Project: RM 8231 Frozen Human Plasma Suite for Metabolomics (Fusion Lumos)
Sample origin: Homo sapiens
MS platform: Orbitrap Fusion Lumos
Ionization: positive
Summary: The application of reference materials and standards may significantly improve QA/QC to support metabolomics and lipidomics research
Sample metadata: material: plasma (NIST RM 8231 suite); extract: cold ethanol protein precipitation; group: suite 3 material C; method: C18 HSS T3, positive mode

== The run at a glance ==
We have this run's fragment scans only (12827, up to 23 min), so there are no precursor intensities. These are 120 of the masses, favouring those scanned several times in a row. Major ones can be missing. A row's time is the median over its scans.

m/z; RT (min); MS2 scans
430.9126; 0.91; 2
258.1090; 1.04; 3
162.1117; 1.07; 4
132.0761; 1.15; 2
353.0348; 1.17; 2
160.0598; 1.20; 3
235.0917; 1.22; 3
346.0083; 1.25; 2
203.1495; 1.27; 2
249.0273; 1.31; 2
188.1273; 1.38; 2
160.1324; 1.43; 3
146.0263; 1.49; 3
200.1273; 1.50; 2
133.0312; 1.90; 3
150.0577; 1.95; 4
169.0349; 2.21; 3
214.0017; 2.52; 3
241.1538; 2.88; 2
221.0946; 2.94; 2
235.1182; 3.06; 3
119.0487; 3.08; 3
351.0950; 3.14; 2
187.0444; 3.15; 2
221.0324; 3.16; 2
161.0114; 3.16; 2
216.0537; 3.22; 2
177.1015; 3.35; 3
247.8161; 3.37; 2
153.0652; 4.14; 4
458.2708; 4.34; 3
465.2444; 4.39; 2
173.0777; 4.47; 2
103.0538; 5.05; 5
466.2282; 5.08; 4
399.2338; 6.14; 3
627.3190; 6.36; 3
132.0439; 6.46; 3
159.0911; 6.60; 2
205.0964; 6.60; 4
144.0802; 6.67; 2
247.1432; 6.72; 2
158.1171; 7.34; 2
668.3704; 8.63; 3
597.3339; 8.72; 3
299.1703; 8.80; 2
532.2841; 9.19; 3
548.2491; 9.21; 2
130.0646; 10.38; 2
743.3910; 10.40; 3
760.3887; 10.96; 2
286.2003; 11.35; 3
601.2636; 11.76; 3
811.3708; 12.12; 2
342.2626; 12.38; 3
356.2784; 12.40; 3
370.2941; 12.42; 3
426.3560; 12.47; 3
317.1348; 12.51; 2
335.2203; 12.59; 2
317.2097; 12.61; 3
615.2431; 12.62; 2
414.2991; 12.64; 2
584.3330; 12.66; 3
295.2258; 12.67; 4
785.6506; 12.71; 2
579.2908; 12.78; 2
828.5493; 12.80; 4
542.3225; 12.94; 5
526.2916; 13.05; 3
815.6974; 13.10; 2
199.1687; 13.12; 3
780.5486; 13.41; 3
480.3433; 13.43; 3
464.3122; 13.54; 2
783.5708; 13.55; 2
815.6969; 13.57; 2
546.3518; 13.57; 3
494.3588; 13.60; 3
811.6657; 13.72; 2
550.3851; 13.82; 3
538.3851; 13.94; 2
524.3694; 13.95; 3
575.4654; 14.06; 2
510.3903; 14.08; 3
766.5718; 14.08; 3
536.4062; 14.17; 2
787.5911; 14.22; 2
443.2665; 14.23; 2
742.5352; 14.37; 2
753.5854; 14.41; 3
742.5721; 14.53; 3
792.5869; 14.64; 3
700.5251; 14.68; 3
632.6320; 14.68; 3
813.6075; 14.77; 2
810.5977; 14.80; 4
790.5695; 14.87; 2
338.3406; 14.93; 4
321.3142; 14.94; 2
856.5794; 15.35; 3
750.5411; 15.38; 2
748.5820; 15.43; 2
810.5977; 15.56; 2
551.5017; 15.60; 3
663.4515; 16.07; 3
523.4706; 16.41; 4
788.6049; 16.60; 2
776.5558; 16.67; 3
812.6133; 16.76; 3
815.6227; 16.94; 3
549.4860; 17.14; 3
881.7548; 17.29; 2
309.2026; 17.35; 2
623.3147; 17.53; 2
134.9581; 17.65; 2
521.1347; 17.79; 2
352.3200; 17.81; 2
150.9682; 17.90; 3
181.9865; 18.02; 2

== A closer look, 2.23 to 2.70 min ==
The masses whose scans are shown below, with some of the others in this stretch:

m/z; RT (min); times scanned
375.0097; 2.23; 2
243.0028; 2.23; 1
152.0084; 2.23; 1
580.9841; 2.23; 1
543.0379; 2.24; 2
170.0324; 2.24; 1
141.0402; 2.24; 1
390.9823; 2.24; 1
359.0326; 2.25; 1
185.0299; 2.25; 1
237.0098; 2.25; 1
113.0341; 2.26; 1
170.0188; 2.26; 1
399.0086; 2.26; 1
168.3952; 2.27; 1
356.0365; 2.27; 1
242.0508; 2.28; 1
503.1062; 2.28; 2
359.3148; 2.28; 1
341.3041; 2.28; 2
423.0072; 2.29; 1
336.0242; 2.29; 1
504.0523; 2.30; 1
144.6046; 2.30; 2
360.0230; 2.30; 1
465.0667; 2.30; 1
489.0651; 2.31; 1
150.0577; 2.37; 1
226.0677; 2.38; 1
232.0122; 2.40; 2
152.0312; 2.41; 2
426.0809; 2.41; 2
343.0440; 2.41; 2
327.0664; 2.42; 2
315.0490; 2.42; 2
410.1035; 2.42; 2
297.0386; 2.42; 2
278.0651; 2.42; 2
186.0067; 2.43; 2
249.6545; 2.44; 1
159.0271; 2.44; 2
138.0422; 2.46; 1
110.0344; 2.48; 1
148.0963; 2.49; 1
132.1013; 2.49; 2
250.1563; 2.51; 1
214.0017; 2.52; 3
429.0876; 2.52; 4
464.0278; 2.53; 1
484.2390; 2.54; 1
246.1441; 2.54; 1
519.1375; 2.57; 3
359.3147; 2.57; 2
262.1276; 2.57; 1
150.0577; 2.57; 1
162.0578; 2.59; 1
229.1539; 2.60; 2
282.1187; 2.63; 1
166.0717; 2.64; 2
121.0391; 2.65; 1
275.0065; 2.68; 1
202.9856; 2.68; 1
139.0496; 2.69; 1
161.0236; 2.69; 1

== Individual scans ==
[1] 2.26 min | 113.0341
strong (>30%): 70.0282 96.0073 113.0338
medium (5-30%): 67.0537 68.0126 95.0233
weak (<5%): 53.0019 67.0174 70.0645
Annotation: Tentatively Uracil, O=c1cc[nH]c(=O)[nH]1 (C4H4N2O2, [M+H]+). (p = 0.61). Class: Diazines.
Fragment ions: m/z 68.0126 C3H2NO+ (CH3NO lost); m/z 70.0282 C3H4NO+ (HNCO lost); m/z 95.0233 C4H3N2O+ (H2O lost); m/z 96.0073 C4H2NO2+ (NH3 lost); m/z 113.0338 C4H5N2O2+ (precursor)
Ranked candidates for C4H4N2O2 [M+H]+: Uracil, O=c1cc[nH]c(=O)[nH]1 (0.61); other (0.39)

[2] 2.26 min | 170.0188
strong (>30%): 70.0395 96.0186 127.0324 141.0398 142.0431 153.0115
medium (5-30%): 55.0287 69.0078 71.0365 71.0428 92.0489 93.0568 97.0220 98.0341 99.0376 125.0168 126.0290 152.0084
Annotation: Ion formula probably C5H4N3O4+. Another ion of the same compound would help confirm this. Some main peaks are unassigned, so the spectrum may be mixed.

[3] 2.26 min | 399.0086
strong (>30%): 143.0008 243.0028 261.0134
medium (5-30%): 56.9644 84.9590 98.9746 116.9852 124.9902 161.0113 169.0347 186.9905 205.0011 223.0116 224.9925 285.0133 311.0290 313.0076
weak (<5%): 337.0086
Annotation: Candidate ion formulas, none certain: C9H13N4O10P2+ 0.61. The first would be C9H12N4O10P2 as [M+H]+. Assuming C9H13N4O10P2+: assigned ions: 337.0086 C8H11N4O7P2+, 313.0076 C6H11N4O7P2+, 311.0290 C7H13N4O6P2+, 285.0133 C5H11N4O6P2+, 186.9905 C3H9O5P2+, 169.0347 C5H5N4O3+, 143.0008 C2H9O3P2+, 116.9852 H7O3P2+. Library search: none.

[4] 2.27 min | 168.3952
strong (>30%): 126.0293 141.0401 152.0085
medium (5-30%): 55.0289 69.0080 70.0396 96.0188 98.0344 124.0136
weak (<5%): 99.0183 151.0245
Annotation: No formula scored well. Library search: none.

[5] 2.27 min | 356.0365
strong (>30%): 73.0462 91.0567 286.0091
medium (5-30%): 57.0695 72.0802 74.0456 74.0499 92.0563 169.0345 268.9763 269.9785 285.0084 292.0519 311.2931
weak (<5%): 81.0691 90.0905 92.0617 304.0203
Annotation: Fragments with one fitting formula: 72.0802 C4H10N+, 57.0695 C4H9+. No formula scored well. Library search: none.

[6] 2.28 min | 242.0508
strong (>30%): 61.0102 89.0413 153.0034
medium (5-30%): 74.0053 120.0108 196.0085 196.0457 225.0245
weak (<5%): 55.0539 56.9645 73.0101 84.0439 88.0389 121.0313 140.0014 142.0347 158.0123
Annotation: Tentatively 2-amino-3-(2-ethylsulfonylethylsulfanyl)propanoic acid, CCS(=O)(=O)CCSCC(N)C(=O)O or a related isomer (C7H15NO4S2, [M+H]+). (p = 0.51).
Fragment ions: m/z 61.0102 C2H5S+ (C5H11NO4S lost); m/z 73.0101 C3H5S+ (C4H11NO4S lost); m/z 74.0053 C2H4NS+ (C5H12O4S lost); m/z 89.0413 C4H9S+ (C3H7NO4S lost); m/z 120.0108 C3H6NO2S+ (C4H10O2S lost); m/z 121.0313 C4H9O2S+ (C3H7NO2S lost); m/z 153.0034 C4H9O2S2+ (C3H7NO2 lost); m/z 196.0085 C5H10NO3S2+ (C2H6O lost)
Ranked candidates for C7H15NO4S2 [M+H]+: 2-amino-3-(2-ethylsulfonylethylsulfanyl)propanoic acid, CCS(=O)(=O)CCSCC(N)C(=O)O (0.41); other (0.59)

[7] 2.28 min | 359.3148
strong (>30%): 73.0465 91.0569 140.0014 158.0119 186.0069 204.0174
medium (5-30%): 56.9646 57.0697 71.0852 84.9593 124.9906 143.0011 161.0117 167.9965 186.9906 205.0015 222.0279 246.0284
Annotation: Composition C21H43O4+; not identified further. A better scan would help confirm this. Some main peaks are unassigned, so the spectrum may be mixed.

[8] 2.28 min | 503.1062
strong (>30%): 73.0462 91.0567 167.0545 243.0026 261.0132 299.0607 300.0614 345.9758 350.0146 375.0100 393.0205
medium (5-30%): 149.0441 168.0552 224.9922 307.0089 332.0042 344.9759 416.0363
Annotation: Reads as siloxane background ion. A better scan would help confirm this. (p = 0.93)

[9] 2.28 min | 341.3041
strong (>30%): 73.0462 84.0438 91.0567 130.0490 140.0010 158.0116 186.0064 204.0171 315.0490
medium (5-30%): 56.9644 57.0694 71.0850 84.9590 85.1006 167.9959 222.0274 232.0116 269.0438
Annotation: Composition C21H41O3+; not identified further. A better scan would help confirm this. Some main peaks are unassigned, so the spectrum may be mixed.

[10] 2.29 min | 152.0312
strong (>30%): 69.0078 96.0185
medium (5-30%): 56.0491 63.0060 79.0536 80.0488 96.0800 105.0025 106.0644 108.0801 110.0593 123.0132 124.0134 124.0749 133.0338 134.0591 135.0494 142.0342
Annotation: Composition C5H7NNaO3+; not identified further. Another ion of the same compound would help confirm this.

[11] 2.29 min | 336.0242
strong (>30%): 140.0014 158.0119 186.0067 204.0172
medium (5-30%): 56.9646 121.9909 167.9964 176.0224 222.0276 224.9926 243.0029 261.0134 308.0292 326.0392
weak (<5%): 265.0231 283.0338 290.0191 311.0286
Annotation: Mass differences fit CO to 308.0292. No formula scored well. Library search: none.

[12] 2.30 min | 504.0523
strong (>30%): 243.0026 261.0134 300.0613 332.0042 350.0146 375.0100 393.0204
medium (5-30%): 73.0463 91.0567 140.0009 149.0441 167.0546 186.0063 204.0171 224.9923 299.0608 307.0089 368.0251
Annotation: Reads as siloxane background ion. A better scan would help confirm this. (p = 0.93)

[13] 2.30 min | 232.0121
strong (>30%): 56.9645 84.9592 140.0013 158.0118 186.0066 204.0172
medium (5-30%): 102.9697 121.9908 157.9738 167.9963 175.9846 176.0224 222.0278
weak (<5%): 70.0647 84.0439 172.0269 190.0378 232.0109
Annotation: Probably not a sample metabolite as such: calcium adduct ion, CaC6H10NO6+. (p = 0.95)

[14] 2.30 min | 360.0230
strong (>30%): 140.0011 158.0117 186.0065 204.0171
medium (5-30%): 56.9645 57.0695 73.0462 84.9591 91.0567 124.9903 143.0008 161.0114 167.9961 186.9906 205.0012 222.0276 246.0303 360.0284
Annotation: Probably not a sample metabolite as such: calcium adduct ion, CaC11H14NO10+. (p = 0.54)

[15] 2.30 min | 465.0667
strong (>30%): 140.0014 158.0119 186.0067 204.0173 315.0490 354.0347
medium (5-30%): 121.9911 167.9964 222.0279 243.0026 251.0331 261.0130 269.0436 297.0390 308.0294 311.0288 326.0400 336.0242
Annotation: Mass differences fit C5H7NO3 to 336.0242. No formula scored well. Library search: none.

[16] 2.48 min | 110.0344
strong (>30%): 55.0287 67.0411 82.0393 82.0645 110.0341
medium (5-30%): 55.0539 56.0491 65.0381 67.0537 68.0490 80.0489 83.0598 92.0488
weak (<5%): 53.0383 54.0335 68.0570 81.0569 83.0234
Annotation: Ion C4H4N3O+, likely [M+H]+ of C4H3N3O; structure open.

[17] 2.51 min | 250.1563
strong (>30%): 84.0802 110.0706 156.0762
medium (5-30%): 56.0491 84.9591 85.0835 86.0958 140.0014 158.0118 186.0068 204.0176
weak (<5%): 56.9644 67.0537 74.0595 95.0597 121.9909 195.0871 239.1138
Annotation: Fragments with one fitting formula: 110.0706 C5H8N3+, 86.0958 C5H12N+, 84.0802 C5H10N+, 56.0491 C3H6N+. Possible markers: 110.0706 (histidine immonium), 84.0802 (lysine or pipecolate immonium). No formula scored well. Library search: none.

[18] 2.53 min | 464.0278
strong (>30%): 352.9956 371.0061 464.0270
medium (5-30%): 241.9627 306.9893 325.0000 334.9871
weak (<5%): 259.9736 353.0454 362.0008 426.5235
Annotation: No formula scored well. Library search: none.

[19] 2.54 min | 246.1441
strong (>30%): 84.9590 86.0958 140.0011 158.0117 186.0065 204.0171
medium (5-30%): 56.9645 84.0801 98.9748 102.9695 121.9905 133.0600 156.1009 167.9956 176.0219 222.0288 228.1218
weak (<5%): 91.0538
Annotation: Ion formula probably C10H20N3O4+. This spectrum alone may not be enough to confirm it. Some main peaks are unassigned, so the spectrum may be mixed.

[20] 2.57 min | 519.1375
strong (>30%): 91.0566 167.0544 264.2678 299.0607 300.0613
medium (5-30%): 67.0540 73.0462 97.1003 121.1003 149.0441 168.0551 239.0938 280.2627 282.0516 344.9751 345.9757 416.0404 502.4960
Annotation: Reads as siloxane background ion. A better scan would help confirm this. (p = 0.93)

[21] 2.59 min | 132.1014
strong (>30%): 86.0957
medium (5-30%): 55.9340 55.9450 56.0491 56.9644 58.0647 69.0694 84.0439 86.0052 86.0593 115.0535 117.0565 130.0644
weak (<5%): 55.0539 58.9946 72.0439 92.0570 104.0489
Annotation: Tentatively Isoleucine, CCC(C)C(N)C(=O)O or a related isomer (C6H13NO2, [M+H]+). (p = 0.52). Class: Carboxylic acids and derivatives.
Fragment ions: m/z 55.0539 C4H7+ (C2H7NO2 lost); m/z 56.0491 C3H6N+ (C3H8O2 lost); m/z 58.0647 C3H8N+ (C3H6O2 lost); m/z 69.0694 C5H9+ (CH5NO2 lost); m/z 72.0439 C3H6NO+ (C3H8O lost); m/z 84.0439 C4H6NO+; m/z 86.0593 C4H8NO+ (C2H6O lost); m/z 86.0957 C5H12N+ (CH2O2 lost)

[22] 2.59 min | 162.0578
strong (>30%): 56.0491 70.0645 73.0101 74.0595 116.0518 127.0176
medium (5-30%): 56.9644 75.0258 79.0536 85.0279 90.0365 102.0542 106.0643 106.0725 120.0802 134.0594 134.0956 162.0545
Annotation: Composition C6H12NO2S+; not identified further. (p = 0.99).
Fragment ions: m/z 56.0491 C3H6N+ (C3H6O2S lost); m/z 70.0645 C4H8N+ (C2H4O2S lost); m/z 73.0101 C3H5S+ (C3H7NO2 lost); m/z 74.0595 C3H8NO+ (C3H4OS lost); m/z 75.0258 C3H7S+ (C3H5NO2 lost); m/z 79.0536 C6H7+; m/z 85.0279 C4H5O2+ (C2H7NS lost); m/z 90.0365 C3H8NS+ (C3H4O2 lost); m/z 102.0542 C4H8NO2+ (C2H4S lost); m/z 116.0518 C5H10NS+ (CH2O2 lost)

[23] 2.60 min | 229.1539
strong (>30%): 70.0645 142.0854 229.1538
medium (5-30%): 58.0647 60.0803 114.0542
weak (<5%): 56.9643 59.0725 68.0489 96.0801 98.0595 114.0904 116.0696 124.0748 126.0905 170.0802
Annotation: Tentatively Tmap, CC(C(=O)N1CCCC1C(=O)[O-])[N+](C)(C)C (C11H21N2O3, [M]+). (p = 0.70). Class: Carboxylic acids and derivatives.
Fragment ions: m/z 58.0647 C3H8N+ (C8H13NO3 lost); m/z 60.0803 C3H10N+ (C8H11NO3 lost); m/z 70.0645 C4H8N+ (C7H13NO3 lost); m/z 114.0542 C5H8NO2+ (C6H13NO lost); m/z 114.0904 C6H12NO+ (C5H9NO2 lost); m/z 124.0748 C7H10NO+ (C4H11NO2 lost); m/z 142.0854 C7H12NO2+ (C4H9NO lost); m/z 170.0802 C8H12NO3+ (C3H9N lost); m/z 229.1538 C11H21N2O3+ (precursor)
Ranked candidates for C11H20N2O3 [M]+: Tmap, CC(C(=O)N1CCCC1C(=O)[O-])[N+](C)(C)C (0.70); other (0.30)

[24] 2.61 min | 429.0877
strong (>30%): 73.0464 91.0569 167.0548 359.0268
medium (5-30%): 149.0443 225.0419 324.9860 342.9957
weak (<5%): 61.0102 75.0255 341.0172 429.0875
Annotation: Reads as siloxane background ion. (p = 0.95)

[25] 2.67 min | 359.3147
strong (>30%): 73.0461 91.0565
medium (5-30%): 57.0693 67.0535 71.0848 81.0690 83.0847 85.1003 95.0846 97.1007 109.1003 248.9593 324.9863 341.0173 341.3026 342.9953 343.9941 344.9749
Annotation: Composition C21H43O4+; not identified further. Some main peaks are unassigned, so the spectrum may be mixed.

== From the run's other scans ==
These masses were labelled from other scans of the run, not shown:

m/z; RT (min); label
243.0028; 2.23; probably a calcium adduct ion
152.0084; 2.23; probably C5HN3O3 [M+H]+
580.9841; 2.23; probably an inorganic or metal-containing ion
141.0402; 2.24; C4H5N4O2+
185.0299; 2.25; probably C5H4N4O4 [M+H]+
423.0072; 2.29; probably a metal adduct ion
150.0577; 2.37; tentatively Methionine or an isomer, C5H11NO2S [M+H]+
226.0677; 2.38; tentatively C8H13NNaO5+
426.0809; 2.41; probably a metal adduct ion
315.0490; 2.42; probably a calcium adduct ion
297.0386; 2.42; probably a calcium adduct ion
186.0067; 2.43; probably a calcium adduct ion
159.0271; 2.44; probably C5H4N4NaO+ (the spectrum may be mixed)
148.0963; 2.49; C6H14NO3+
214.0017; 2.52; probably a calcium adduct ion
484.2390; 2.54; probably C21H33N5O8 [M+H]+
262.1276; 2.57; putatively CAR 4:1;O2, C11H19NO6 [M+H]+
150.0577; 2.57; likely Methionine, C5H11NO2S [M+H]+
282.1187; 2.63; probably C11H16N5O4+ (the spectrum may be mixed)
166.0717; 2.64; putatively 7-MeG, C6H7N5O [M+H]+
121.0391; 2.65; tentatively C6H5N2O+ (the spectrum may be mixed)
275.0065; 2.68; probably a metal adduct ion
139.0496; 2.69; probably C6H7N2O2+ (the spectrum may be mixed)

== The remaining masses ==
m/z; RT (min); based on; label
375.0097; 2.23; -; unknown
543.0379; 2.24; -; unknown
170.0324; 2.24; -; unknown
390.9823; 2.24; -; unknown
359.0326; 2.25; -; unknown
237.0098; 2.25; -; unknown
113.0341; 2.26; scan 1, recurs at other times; tentatively Uracil, C4H4N2O2 [M+H]+ (perhaps background, or a peak's tail)
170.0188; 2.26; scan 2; tentatively C5H4N3O4+ (the spectrum may be mixed)
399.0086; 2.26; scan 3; unknown
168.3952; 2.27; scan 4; unknown
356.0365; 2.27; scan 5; unknown
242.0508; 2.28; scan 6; tentatively 2-amino-3-(2-ethylsulfonylethylsulfanyl)propanoic acid or an isomer, C7H15NO4S2 [M+H]+
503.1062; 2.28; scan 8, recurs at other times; probably a siloxane background ion (perhaps background, or a peak's tail)
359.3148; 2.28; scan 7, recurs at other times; probably C21H43O4+ (the spectrum may be mixed) (perhaps background, or a peak's tail)
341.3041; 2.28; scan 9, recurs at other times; probably C21H41O3+ (the spectrum may be mixed) (perhaps background, or a peak's tail)
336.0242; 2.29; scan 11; unknown
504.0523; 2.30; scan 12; probably a siloxane background ion
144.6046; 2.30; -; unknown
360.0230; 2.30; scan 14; probably a calcium adduct ion
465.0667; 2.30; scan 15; unknown
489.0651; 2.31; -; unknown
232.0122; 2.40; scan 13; probably a calcium adduct ion
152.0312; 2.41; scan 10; probably C5H7NNaO3+
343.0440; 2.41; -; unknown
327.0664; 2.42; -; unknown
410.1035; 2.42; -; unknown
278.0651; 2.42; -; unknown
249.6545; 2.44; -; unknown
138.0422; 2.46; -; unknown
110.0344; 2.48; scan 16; probably C4H3N3O [M+H]+
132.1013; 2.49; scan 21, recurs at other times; tentatively Isoleucine or an isomer, C6H13NO2 [M+H]+ (perhaps background, or a peak's tail)
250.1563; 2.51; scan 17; unknown
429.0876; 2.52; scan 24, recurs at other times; probably a siloxane background ion (perhaps background, or a peak's tail)
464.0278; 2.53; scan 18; unknown
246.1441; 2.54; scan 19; tentatively C10H20N3O4+ (the spectrum may be mixed)
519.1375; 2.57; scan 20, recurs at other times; probably a siloxane background ion (perhaps background, or a peak's tail)
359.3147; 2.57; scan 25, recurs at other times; probably C21H43O4+ (the spectrum may be mixed) (perhaps background, or a peak's tail)
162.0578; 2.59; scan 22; C6H12NO2S+
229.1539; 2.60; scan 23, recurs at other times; tentatively Tmap, C11H21N2O3 [M]+ (perhaps background, or a peak's tail)
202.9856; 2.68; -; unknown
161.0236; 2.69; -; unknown